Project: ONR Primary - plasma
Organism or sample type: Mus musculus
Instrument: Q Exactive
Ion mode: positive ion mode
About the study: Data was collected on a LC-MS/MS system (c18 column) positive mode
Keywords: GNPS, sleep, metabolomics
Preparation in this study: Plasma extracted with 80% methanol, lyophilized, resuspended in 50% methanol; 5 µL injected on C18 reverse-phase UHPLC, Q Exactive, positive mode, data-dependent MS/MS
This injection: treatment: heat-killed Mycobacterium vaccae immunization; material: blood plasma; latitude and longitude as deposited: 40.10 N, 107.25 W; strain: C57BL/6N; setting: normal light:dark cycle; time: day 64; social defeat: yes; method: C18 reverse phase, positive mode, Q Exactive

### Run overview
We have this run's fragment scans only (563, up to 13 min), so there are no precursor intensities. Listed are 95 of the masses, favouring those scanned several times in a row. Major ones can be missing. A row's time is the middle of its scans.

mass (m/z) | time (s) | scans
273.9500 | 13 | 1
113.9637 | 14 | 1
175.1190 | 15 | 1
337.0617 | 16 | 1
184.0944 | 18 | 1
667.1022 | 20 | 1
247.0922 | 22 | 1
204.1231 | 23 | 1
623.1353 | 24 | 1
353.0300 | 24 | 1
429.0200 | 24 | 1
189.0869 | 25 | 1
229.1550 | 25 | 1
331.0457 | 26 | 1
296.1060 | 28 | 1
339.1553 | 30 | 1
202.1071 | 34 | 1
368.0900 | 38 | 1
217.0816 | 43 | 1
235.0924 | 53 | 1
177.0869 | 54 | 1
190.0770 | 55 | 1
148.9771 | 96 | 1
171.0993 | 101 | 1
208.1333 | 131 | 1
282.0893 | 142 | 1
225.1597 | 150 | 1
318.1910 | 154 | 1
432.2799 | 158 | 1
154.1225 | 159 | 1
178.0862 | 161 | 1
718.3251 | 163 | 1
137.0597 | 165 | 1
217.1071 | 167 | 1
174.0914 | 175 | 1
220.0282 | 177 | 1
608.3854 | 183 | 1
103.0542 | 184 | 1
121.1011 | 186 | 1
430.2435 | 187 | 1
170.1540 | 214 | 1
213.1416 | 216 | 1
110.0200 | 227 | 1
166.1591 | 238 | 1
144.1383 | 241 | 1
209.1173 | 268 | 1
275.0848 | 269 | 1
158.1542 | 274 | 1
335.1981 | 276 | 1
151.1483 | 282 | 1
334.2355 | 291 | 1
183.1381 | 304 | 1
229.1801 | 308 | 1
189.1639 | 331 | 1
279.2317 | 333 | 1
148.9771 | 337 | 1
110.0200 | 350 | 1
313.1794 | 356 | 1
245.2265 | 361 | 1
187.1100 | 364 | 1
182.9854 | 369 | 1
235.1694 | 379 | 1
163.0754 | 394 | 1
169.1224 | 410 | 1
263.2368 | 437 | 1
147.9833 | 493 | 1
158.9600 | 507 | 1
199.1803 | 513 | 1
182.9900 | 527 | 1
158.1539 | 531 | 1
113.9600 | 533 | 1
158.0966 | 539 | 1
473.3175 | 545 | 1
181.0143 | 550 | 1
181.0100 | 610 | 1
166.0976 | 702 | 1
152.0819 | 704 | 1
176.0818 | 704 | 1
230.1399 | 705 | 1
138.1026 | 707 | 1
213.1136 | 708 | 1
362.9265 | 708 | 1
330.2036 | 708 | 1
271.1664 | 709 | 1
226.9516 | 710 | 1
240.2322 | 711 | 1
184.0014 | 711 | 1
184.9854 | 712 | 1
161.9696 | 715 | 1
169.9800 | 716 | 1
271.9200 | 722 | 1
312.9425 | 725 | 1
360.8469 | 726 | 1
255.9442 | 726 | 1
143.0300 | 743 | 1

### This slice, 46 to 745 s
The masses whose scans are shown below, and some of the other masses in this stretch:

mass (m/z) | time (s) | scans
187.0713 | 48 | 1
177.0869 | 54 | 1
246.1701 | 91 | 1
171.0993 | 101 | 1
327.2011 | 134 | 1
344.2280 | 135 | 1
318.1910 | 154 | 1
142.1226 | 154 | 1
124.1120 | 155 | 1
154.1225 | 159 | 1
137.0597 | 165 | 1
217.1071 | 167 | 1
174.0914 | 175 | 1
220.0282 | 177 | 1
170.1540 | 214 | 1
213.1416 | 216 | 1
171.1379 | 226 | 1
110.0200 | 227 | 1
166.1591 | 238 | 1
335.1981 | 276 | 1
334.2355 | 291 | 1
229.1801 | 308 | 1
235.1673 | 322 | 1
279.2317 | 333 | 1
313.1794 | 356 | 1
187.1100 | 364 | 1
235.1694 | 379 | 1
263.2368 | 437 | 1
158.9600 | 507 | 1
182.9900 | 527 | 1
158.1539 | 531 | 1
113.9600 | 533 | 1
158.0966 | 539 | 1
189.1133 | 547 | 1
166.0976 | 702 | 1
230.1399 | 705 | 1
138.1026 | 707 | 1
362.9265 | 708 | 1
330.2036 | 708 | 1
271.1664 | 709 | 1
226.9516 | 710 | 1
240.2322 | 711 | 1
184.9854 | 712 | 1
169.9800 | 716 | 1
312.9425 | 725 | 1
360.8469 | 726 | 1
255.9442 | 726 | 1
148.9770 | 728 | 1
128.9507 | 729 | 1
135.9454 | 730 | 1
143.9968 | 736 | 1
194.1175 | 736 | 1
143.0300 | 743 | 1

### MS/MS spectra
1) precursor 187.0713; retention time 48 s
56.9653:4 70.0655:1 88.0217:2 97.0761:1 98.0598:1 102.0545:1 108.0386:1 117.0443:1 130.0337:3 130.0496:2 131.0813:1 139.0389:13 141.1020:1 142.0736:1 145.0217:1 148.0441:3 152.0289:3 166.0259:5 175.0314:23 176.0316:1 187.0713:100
Best ion formula, uncertain: C7H11N2O4+. This spectrum alone may not be enough to confirm it.

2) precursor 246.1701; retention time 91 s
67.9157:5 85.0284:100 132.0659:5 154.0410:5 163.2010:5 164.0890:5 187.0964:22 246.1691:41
Composition C12H24NO4+; not identified further. Estimated probability 0.91.
Annotated peaks:
  246.1691: C12H24NO4+ precursor
  187.0964: C9H15O4+ loss of C3H9N
  132.0659: C5H10NO3+
  85.0284: C4H5O2+

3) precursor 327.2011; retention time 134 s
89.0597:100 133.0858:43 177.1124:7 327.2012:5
Composition C14H31O8+; not identified further. Estimated probability 1.00. Class: Organooxygen compounds.
Annotated peaks:
  327.2012: C14H31O8+ precursor
  177.1124: C8H17O4+
  133.0858: C6H13O3+
  89.0597: C4H9O2+

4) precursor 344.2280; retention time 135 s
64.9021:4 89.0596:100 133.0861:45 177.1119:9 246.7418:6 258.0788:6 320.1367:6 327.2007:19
Best structure, with high confidence: heptaethylene glycol, OCCOCCOCCOCCOCCOCCOCCO (C14H30O8, [M+NH4]+). Estimated probability 0.94. Class: Organooxygen compounds.
Candidates for C14H30O8 [M+NH4]+, with the chance of each:
  heptaethylene glycol, OCCOCCOCCOCCOCCOCCOCCO (0.94)
  other (0.06)
Annotated peaks:
  327.2007: C14H31O8+ loss of NH3
  177.1119: C8H17O4+ (*CCOCCOCCOCCO)
  133.0861: C6H13O3+ (*CCOCCOCCO)
  89.0596: C4H9O2+ (*CCOCCO)

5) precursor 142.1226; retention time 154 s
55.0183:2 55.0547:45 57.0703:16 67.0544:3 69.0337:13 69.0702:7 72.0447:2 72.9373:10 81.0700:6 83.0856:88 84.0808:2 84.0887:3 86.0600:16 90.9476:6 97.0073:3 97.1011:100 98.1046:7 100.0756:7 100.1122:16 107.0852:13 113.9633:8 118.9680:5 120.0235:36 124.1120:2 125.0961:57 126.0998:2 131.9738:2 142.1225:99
Composition C8H16NO+; not identified further. Estimated probability 0.99.
Annotated peaks:
  142.1225: C8H16NO+ precursor
  125.0961: C8H13O+ loss of NH3
  107.0852: C8H11+ loss of H2O + NH3
  100.1122: C6H14N+ loss of C2H2O
  100.0756: C5H10NO+ loss of C3H6
  97.1011: C7H13+ loss of CH3NO
  86.0600: C4H8NO+ loss of C4H8
  83.0856: C6H11+ loss of C2H5NO
  81.0700: C6H9+ loss of C2H7NO
  69.0702: C5H9+ loss of C3H7NO
  69.0337: C4H5O+ loss of C4H11N
  57.0703: C4H9+ loss of C4H7NO
  55.0547: C4H7+ loss of C4H9NO

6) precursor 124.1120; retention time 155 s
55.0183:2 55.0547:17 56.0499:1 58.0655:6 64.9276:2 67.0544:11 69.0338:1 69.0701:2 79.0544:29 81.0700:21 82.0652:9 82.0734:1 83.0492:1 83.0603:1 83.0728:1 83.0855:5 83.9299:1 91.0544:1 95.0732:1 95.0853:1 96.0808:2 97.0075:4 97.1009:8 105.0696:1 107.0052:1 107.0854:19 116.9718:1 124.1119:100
Composition C8H14N+; not identified further. Estimated probability 0.95.
Annotated peaks:
  124.1119: C8H14N+ precursor
  107.0854: C8H11+ loss of NH3
  97.1009: C7H13+ loss of HCN
  96.0808: C6H10N+ loss of C2H4
  83.0855: C6H11+ loss of C2H3N
  82.0652: C5H8N+ loss of C3H6
  81.0700: C6H9+ loss of C2H5N
  79.0544: C6H7+ loss of C2H7N
  69.0701: C5H9+ loss of C3H5N
  67.0544: C5H7+ loss of C3H7N
  58.0655: C3H8N+ loss of C5H6
  55.0547: C4H7+ loss of C4H7N

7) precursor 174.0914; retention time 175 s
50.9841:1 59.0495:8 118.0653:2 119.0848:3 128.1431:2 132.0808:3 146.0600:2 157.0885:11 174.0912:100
Best ion formula, uncertain: C11H12NO+. Estimated probability 0.70.
Annotated peaks:
  174.0912: C11H12NO+ precursor
  157.0885: C11H11N+•
  146.0600: C9H8NO+ loss of C2H4
  132.0808: C9H10N+ loss of C2H2O
  119.0848: C9H11+ loss of C2HNO
  118.0653: C8H8N+ loss of C3H4O
  59.0495: C3H7O+

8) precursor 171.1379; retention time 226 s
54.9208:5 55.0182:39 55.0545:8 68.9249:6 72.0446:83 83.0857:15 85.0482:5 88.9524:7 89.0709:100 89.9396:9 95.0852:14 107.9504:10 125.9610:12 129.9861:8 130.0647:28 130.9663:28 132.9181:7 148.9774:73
Likely formula C10H18O2 ([M+H]+, ion C10H19O2+). Some main peaks are unassigned, so the spectrum may be mixed.

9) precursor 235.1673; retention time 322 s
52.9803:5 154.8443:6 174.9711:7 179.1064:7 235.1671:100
Best ion formula, uncertain: C13H24NaO2+. Another ion of the same compound would help confirm this.

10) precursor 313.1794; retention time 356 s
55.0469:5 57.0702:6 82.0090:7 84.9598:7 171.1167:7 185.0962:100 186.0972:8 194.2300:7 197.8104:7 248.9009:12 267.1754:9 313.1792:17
Best ion formula, uncertain: C20H25O3+. This spectrum alone may not be enough to confirm it. Estimated probability 0.66.
Annotated peaks:
  313.1792: C20H25O3+ precursor
  185.0962: C13H13O+
  171.1167: C13H15+
  57.0702: C4H9+

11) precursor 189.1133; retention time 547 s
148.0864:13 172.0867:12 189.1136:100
Composition C10H13N4+; not identified further. This scan alone may not settle the call. Estimated probability 0.97.
Annotated peaks:
  189.1136: C10H13N4+ precursor
  172.0867: C10H10N3+ loss of NH3
  148.0864: C8H10N3+ loss of C2H3N

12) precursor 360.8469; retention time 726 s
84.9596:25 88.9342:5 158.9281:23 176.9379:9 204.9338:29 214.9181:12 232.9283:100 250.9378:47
Reads as inorganic or metal-containing ion. Estimated probability 0.80.

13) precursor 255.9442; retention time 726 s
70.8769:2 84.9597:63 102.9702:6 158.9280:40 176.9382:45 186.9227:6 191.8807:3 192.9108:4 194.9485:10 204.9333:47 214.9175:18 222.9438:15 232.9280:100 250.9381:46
Reads as inorganic or metal-containing ion. Estimated probability 0.80.

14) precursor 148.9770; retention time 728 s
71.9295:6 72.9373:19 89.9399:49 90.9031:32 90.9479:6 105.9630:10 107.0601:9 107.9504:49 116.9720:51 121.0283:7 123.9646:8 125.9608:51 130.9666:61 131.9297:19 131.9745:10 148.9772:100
Reads as inorganic or metal-containing ion. Estimated probability 0.80.

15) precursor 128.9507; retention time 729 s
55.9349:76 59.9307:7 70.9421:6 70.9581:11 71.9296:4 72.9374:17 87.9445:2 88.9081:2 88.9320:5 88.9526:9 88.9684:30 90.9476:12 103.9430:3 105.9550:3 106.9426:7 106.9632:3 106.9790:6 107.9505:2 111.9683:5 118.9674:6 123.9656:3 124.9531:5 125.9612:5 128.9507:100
Reads as inorganic or metal-containing ion. Estimated probability 0.80.

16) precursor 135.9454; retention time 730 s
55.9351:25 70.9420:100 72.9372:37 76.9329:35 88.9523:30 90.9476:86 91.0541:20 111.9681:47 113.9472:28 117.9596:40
Reads as inorganic or metal-containing ion. Estimated probability 0.80.

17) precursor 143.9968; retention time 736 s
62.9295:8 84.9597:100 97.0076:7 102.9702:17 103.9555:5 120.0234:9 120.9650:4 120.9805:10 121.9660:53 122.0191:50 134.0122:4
Reads as inorganic or metal-containing ion. This scan alone may not settle the call. Estimated probability 0.78.

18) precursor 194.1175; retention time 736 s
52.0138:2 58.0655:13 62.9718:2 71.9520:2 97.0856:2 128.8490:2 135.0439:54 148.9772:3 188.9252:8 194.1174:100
[M]+ of C11H16NO2; best candidate, uncertain: (4-carboxyphenyl)methyl-trimethylazanium, C[N+](C)(C)Cc1ccc(C(=O)O)cc1. Estimated probability 0.65.
Candidates for C11H16NO2 [M]+, with the chance of each:
  (4-carboxyphenyl)methyl-trimethylazanium, C[N+](C)(C)Cc1ccc(C(=O)O)cc1 (0.65)
  (3-carboxyphenyl)methyl-trimethylazanium, C[N+](C)(C)Cc1cccc(C(=O)O)c1 (0.03)
  other (0.32)
Annotated peaks:
  194.1174: C11H16NO2+ precursor
  135.0439: C8H7O2+ loss of C3H9N
  58.0655: C3H8N+

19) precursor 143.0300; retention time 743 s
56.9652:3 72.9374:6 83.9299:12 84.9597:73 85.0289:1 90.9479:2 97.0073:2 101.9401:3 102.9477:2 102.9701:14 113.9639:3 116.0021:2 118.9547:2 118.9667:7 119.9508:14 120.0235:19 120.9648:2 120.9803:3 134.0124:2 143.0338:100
Reads as inorganic or metal-containing ion. Estimated probability 0.80.

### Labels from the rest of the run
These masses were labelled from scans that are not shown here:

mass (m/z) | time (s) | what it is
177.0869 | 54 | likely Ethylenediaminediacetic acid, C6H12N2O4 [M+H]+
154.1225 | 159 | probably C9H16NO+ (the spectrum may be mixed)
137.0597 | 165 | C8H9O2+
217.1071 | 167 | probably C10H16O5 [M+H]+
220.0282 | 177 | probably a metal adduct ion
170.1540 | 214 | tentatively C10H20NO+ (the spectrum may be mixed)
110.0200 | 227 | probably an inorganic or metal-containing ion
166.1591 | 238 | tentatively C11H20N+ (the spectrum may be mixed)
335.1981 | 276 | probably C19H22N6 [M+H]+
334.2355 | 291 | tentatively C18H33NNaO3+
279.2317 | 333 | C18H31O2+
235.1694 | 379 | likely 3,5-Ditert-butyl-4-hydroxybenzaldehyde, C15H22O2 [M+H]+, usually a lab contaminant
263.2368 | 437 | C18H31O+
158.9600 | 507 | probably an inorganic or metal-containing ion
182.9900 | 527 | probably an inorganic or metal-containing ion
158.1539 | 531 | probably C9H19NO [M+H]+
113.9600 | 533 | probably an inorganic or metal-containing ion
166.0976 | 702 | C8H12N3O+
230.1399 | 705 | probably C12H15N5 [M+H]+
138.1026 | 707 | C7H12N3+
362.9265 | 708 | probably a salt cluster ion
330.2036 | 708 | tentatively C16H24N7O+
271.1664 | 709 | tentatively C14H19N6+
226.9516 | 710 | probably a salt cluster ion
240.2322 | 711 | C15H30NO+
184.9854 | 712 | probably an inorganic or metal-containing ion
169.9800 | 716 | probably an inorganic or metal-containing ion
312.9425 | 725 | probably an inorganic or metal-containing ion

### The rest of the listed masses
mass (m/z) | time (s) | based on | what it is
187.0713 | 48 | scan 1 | tentatively C7H11N2O4+
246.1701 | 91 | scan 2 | C12H24NO4+
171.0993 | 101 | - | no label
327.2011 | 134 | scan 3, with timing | probably [M+H]+ of the molecule that gives 344.2280 (heptaethylene glycol), usually a lab contaminant
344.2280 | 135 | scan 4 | heptaethylene glycol, C14H30O8 [M+NH4]+, usually a lab contaminant
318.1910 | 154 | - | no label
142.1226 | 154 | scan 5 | C8H16NO+
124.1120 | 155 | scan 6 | C8H14N+
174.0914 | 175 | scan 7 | tentatively C11H12NO+
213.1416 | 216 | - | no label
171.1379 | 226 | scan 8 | probably C10H18O2 [M+H]+ (the spectrum may be mixed)
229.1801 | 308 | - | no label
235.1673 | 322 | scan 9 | tentatively C13H24NaO2+
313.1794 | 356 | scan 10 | tentatively C20H25O3+
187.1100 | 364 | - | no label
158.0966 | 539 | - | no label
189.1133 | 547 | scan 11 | probably C10H13N4+
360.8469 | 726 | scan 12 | probably an inorganic or metal-containing ion
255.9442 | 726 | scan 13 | probably an inorganic or metal-containing ion
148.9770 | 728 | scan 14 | probably an inorganic or metal-containing ion
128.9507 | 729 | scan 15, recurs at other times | probably an inorganic or metal-containing ion (perhaps background, or a peak's tail)
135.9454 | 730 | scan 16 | probably an inorganic or metal-containing ion
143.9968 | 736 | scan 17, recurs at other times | probably an inorganic or metal-containing ion (perhaps background, or a peak's tail)
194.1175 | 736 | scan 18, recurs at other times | tentatively (4-carboxyphenyl)methyl-trimethylazanium, C11H16NO2 [M]+, usually a lab contaminant (perhaps background, or a peak's tail)
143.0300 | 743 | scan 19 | probably an inorganic or metal-containing ion

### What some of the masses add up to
- At 135 s, 2 masses probably come from one molecule, heptaethylene glycol (C14H30O8), usually a lab contaminant: 344.2280 [M+NH4]+ and 327.2011 [M+H]+.